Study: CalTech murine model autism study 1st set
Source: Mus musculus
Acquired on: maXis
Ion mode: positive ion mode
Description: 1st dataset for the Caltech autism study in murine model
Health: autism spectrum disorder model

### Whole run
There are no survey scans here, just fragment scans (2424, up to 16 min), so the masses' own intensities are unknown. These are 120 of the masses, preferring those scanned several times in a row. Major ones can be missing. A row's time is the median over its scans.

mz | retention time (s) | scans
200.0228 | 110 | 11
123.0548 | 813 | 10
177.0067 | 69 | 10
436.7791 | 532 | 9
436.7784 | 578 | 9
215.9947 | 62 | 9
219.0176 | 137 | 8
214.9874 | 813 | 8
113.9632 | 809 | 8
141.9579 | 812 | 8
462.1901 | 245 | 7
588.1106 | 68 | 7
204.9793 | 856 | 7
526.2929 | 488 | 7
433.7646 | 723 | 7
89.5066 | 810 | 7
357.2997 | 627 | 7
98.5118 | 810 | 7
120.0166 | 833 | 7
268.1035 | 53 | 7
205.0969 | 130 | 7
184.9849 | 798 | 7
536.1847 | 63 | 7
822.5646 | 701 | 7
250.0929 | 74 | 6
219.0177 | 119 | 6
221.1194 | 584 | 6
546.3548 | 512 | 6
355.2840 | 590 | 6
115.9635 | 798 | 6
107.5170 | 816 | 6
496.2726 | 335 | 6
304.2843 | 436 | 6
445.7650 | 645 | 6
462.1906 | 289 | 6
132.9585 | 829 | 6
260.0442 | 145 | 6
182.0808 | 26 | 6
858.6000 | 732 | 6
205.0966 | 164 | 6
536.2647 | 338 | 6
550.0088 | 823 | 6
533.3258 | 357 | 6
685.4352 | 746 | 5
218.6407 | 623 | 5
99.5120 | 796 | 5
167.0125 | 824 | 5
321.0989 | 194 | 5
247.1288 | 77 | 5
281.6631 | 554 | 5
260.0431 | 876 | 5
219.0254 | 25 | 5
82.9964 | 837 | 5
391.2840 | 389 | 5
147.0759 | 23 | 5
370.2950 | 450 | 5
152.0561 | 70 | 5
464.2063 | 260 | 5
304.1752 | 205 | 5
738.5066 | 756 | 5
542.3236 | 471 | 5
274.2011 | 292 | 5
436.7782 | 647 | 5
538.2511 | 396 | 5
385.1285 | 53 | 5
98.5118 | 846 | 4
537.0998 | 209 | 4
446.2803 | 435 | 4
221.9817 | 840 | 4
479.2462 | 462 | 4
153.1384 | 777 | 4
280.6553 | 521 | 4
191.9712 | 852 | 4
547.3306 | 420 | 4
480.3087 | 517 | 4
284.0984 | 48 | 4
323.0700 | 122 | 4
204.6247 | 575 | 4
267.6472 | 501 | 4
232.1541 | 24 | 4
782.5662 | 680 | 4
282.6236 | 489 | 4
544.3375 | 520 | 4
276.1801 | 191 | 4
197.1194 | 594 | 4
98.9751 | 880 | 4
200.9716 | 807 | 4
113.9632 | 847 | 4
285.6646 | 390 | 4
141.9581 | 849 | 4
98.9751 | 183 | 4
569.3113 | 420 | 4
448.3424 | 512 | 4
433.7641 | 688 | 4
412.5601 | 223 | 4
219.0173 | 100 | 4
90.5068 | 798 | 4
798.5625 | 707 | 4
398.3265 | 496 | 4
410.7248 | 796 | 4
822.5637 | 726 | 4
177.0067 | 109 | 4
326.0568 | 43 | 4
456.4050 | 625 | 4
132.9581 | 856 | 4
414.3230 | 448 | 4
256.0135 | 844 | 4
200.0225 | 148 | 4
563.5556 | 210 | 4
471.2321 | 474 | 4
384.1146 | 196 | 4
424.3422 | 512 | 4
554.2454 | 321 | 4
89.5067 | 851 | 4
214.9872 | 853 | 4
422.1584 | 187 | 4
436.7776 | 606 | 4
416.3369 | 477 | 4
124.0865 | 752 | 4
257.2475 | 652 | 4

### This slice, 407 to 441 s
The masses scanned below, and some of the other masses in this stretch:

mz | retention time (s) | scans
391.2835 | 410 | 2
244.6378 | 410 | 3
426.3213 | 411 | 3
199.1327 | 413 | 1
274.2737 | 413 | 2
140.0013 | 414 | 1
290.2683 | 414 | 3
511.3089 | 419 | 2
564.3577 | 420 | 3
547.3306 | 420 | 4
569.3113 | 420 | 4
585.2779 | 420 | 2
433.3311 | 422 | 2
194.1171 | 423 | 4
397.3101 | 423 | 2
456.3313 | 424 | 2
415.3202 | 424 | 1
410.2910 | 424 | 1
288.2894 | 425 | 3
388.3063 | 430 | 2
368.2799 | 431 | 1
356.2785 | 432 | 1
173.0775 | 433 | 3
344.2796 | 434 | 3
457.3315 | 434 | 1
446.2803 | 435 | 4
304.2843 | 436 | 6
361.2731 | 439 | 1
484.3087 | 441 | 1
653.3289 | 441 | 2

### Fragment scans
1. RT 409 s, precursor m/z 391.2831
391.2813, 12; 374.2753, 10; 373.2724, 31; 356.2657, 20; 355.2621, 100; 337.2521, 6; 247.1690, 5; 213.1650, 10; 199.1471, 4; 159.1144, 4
Composition C24H39O4+; not identified further.
Assigned peaks:
391.2813: C24H39O4+ precursor
373.2724: C24H37O3+ (loss of H2O)
355.2621: C24H35O2+ (loss of 2 H2O)
337.2521: C24H33O+ (loss of 3 H2O)
247.1690: C16H23O2+
199.1471: C15H19+

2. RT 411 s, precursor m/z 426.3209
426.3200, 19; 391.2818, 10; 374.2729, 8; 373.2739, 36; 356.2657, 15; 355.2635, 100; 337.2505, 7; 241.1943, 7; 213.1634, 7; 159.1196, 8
Tentatively cholic acid, CC(CCC(=O)O)C1CCC2C3C(O)CC4CC(O)CCC4(C)C3CC(O)C12C or a related isomer (C24H40O5, [M+NH4]+). A better scan would help confirm this.
Structure candidates for C24H40O5 [M+NH4]+, most likely first:
cholic acid, CC(CCC(=O)O)C1CCC2C3C(O)CC4CC(O)CCC4(C)C3CC(O)C12C, p=10%
1,3,12-Trihydroxycholan-24-oic acid, CC(CCC(=O)O)C1CCC2C3CCC4CC(O)CC(O)C4(C)C3CC(O)C12C, p=5%
1beta,3alpha,7alpha-Trihydroxy-5beta-cholan-24-oic Acid, CC(CCC(=O)O)C1CCC2C3C(O)CC4CC(O)CC(O)C4(C)C3CCC12C, p=4%
avicholic acid, CC(CCC(=O)O)C1C(O)CC2C3C(O)CC4CC(O)CCC4(C)C3CCC21C, p=3%
not listed, p=78%
Assigned peaks:
426.3200: C24H44NO5+ precursor
391.2818: C24H39O4+ (loss of H2O + NH3)
373.2739: C24H37O3+ (loss of 2 H2O + NH3)
355.2635: C24H35O2+
337.2505: C24H33O+
213.1634: C16H21+

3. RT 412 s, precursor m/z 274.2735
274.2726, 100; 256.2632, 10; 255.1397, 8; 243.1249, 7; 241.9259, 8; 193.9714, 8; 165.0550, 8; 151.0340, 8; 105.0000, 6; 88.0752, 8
Composition C16H36NO2+; not identified further.

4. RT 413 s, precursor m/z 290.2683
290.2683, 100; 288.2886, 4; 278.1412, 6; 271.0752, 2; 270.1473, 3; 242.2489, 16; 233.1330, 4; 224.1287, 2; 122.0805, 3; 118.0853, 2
Best ion formula, uncertain: C16H36NO3+.

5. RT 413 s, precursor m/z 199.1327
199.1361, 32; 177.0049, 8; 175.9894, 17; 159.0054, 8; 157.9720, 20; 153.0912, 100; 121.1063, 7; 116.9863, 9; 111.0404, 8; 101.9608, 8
Candidate ion formulas, none certain: C11H19O3+, score 0.09. Losses from the precursor: C2H6O to 153.0912.

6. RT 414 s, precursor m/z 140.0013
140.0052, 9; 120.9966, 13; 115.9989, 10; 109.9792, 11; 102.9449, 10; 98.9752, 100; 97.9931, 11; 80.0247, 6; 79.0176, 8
Candidate ion formulas, none certain: C5H3ClN3+, score 0.08. By mass alone: 79.0176 C5H3O+.

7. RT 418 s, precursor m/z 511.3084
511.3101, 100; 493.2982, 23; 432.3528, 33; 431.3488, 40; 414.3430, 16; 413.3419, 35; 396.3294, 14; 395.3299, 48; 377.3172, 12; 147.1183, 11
Losses from the precursor: H2O to 493.2982, SO3 to 431.3488.

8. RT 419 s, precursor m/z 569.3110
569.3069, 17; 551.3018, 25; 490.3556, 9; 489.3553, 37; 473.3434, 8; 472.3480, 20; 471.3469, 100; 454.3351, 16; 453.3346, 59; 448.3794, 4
Likely formula C28H50O8S ([M+Na]+, ion C28H50NaO8S+).

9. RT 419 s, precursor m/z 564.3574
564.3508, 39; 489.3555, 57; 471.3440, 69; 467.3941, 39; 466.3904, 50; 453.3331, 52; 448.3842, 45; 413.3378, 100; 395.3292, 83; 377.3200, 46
Comes out with scan 8, and together they fit one molecule, C28H50O8S, as [M+Na]+ there and [M+NH4]+ here. Without that clue: Not annotated.

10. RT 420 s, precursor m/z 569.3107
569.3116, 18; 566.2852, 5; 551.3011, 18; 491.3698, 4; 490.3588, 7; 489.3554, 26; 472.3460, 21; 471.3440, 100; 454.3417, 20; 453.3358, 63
Likely formula C28H50O8S ([M+Na]+, ion C28H50NaO8S+).
Assigned peaks:
569.3116: C28H50NaO8S+ precursor
551.3011: C28H48NaO7S+ (loss of H2O)
489.3554: C28H50NaO5+ (loss of SO3)
471.3440: C28H48NaO4+ (loss of H2O4S)

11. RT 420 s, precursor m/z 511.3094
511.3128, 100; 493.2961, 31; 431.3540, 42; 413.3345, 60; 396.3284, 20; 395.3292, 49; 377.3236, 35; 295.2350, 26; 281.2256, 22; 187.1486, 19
Losses from the precursor: H2O to 493.2961, SO3 to 431.3540, H3PO4 to 413.3345.

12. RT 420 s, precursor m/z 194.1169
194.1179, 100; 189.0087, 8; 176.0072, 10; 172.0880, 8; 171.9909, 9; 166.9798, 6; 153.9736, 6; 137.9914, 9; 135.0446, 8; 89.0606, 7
Best ion formula, uncertain: C11H16NO2+.

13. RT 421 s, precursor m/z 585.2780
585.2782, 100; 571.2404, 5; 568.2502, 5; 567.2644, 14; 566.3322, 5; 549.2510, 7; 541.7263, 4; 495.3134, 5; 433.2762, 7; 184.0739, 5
Losses from the precursor: NH3 to 568.2502, H2O to 567.2644.

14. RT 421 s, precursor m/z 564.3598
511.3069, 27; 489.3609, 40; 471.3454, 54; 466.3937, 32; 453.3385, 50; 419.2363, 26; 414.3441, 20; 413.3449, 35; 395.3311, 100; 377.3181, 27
Elutes with scan 8, and together they fit one molecule, C28H50O8S, as [M+Na]+ there and [M+NH4]+ here. Without that clue: Unknown.

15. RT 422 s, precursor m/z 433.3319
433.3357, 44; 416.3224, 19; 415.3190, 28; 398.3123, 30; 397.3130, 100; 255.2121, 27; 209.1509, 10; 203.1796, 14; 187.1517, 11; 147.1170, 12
Composition C27H45O4+; not identified further. A better scan would help confirm this.

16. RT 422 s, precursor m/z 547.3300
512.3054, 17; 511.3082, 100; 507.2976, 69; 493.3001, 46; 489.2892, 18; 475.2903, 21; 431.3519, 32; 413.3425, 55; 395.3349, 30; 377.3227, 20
Comes out with scan 8, and the two masses fit one molecule, C28H50O8S, as [M+Na]+ there and [M+H]+ here. That would make the ion C28H51O8S+.
Assigned peaks:
511.3082: C28H47O6S+ (loss of 2 H2O)
507.2976: C25H47O8S+ (loss of C3H4)
489.2892: C25H45O7S+ (loss of C3H6O)
431.3519: C25H51O3S+
413.3425: C25H49O2S+
395.3349: C25H47OS+

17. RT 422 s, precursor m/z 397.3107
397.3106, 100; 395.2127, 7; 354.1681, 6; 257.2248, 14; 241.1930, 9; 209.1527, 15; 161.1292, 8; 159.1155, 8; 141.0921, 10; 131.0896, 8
Best ion formula, uncertain: C27H41O2+. May be an in-source fragment.

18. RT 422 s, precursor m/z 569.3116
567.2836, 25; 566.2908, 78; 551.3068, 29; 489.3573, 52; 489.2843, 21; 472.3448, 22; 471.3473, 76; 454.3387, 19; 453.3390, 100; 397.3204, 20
Composition C28H50NaO8S+; not identified further. A better scan would help confirm this.

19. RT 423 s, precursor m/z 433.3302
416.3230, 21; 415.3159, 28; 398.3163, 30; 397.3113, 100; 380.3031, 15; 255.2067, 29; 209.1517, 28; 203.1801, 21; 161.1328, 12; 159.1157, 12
Composition C27H45O4+; not identified further.
Assigned peaks:
397.3113: C27H41O2+ (loss of 2 H2O)
209.1517: C13H21O2+
203.1801: C15H23+
161.1328: C12H17+
159.1157: C12H15+

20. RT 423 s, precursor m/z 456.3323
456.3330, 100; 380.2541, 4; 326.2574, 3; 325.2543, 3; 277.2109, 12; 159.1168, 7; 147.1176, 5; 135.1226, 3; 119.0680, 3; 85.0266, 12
By mass alone: 159.1168 C12H15+.

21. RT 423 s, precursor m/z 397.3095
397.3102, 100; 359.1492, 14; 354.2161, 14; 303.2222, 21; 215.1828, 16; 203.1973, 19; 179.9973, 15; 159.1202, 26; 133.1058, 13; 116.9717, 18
Best ion formula, uncertain: C27H41O2+. Some main peaks are unassigned, so the spectrum may be mixed.

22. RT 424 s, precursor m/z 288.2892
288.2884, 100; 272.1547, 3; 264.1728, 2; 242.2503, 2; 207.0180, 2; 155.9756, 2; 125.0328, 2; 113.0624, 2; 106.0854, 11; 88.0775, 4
Composition C17H38NO2+; not identified further.

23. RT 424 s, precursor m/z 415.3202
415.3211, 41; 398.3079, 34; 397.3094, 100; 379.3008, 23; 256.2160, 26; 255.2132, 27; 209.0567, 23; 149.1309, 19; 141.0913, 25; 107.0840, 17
Likely formula C27H42O3 ([M+H]+, ion C27H43O3+).
Structure candidates for C27H42O3 [M+H]+, most likely first:
delta7-Dafachronic acid, CC(CCCC(C)C1CCC2C3=CCC4CC(=O)CCC4(C)C3CCC21C)C(=O)O, p=15%
not listed, p=85%
Assigned peaks:
415.3211: C27H43O3+ precursor
397.3094: C27H41O2+ (loss of H2O)
379.3008: C27H39O+ (loss of 2 H2O)
256.2160: C19H28+•
149.1309: C11H17+
141.0913: C8H13O2+

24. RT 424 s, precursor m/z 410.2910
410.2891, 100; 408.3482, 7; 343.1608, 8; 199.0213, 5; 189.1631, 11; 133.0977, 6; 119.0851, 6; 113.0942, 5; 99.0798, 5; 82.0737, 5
Best ion formula, uncertain: C23H40NO5+. A better scan would help confirm this.

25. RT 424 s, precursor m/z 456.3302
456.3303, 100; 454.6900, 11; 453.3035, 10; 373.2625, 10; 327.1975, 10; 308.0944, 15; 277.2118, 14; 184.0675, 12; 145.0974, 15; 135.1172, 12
Best ion formula, uncertain: C25H46NO6+.

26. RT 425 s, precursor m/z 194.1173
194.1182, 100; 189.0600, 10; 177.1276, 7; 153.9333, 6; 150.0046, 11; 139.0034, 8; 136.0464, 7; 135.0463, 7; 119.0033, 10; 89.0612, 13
Best ion formula, uncertain: C11H16NO2+.

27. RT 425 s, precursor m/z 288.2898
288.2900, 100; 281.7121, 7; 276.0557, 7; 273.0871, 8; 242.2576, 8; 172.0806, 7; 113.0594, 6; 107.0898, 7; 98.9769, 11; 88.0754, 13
Best ion formula, uncertain: C17H38NO2+.

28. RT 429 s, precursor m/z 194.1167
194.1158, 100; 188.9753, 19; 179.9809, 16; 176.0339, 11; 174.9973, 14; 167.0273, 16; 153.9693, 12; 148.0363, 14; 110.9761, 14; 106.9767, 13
Best ion formula, uncertain: C11H16NO2+. A better scan would help confirm this. Some main peaks are unassigned, so the spectrum may be mixed.

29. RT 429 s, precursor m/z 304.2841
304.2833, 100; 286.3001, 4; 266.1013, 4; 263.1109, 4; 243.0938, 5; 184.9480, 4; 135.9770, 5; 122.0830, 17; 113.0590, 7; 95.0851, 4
Best ion formula, uncertain: C17H38NO3+. A better scan would help confirm this.

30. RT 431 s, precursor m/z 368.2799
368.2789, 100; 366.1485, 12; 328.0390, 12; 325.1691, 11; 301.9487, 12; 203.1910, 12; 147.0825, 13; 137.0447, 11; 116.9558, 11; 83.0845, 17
Best ion formula, uncertain: C21H38NO4+. A better scan would help confirm this.

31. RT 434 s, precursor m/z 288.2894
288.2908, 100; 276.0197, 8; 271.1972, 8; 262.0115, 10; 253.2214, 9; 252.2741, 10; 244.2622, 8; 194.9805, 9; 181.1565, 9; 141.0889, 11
Best ion formula, uncertain: C17H38NO2+.

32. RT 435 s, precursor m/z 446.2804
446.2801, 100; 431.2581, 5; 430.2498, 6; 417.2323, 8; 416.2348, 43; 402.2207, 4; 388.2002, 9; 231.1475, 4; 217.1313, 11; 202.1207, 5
Best ion formula, uncertain: C28H36N3O2+. A better scan would help confirm this.

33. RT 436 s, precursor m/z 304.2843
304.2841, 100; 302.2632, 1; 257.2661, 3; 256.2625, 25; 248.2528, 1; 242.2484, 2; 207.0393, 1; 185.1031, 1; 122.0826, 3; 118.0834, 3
Best ion formula, uncertain: C17H38NO3+. A better scan would help confirm this.
Assigned peaks:
304.2841: C17H38NO3+ precursor
256.2625: C16H34NO+ (loss of CH4O2)
242.2484: C15H32NO+ (loss of C2H6O2)

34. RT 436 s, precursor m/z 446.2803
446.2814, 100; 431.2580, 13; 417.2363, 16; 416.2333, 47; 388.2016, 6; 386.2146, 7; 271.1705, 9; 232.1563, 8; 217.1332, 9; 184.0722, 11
Likely formula C28H35N3O2 ([M+H]+, ion C28H36N3O2+). A better scan would help confirm this.
Assigned peaks:
446.2814: C28H36N3O2+ precursor
431.2580: C27H33N3O2+•
416.2333: C26H30N3O2+ (loss of C2H6)
388.2016: C24H26N3O2+ (loss of C4H10)
232.1563: C14H20N2O+•
217.1332: C13H17N2O+

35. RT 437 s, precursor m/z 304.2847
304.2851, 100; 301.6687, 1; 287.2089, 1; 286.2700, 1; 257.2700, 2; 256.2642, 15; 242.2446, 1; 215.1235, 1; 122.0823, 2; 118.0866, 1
Tentatively N,N-bis(2-hydroxyethyl)tridecan-1-amine oxide, CCCCCCCCCCCCC[N+]([O-])(CCO)CCO or a related isomer (C17H37NO3, [M+H]+).
Structure candidates for C17H37NO3 [M+H]+, most likely first:
N,N-bis(2-hydroxyethyl)tridecan-1-amine oxide, CCCCCCCCCCCCC[N+]([O-])(CCO)CCO, p=40%
not listed, p=60%
Assigned peaks:
304.2851: C17H38NO3+ precursor
256.2642: C16H34NO+ (loss of CH4O2)
118.0866: C5H12NO2+

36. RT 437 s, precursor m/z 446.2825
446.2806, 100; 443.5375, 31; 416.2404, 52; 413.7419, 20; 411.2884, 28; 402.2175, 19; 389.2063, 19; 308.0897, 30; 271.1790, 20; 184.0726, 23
Unassigned.

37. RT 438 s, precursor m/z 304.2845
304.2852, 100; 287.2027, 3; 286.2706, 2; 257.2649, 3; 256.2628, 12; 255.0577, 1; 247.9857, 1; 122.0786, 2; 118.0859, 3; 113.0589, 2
Best ion formula, uncertain: C17H38NO3+.
Assigned peaks:
304.2852: C17H38NO3+ precursor
256.2628: C16H34NO+ (loss of CH4O2)
118.0859: C5H12NO2+
113.0589: C6H9O2+

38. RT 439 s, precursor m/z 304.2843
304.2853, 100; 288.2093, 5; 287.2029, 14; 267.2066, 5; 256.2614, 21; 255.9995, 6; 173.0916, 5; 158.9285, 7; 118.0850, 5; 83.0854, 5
Best ion formula, uncertain: C17H38NO3+.

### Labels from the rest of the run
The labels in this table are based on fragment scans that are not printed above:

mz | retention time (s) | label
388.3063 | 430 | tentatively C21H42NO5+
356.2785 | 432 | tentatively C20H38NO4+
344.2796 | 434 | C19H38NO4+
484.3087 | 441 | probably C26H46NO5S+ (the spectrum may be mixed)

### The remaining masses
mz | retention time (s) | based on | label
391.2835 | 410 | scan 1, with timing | probably [M+H-H2O]+ of the molecule that gives 426.3213 (tentatively cholic acid or an isomer)
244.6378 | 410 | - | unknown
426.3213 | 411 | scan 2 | tentatively cholic acid or an isomer, C24H40O5 [M+NH4]+
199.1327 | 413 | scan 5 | unknown
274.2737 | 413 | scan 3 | probably C16H36NO2+
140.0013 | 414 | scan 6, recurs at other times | unknown (perhaps background, or a peak's tail)
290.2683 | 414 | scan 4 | tentatively C16H36NO3+
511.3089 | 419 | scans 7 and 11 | unknown
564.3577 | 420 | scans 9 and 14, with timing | probably [M+NH4]+ of the molecule that gives 569.3113 (C28H50O8S)
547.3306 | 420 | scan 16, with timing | probably [M+H]+ of the molecule that gives 569.3113 (C28H50O8S)
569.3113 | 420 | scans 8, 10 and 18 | probably C28H50O8S [M+Na]+
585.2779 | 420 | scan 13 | unknown
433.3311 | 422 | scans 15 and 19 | probably C27H45O4+
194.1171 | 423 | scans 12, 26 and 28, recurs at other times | tentatively C11H16NO2+ (perhaps background, or a peak's tail)
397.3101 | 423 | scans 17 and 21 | tentatively C27H41O2+
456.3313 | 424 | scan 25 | tentatively C25H46NO6+
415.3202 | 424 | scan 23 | probably C27H42O3 [M+H]+
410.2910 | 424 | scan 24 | tentatively C23H40NO5+
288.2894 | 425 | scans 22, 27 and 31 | probably C17H38NO2+
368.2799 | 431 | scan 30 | tentatively C21H38NO4+
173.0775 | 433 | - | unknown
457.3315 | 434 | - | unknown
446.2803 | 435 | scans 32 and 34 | probably C28H35N3O2 [M+H]+
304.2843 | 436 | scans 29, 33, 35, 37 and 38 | tentatively N,N-bis(2-hydroxyethyl)tridecan-1-amine oxide or an isomer, C17H37NO3 [M+H]+, usually a lab contaminant
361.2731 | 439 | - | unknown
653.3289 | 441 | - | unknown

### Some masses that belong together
- At 411 s, 2 masses probably come from one molecule, tentatively cholic acid or an isomer (C24H40O5): 426.3213 [M+NH4]+ and 391.2835 [M+H-H2O]+.
- At 420 s, 3 masses probably come from one molecule, C28H50O8S: 569.3113 [M+Na]+, 547.3306 [M+H]+ and 564.3577 [M+NH4]+.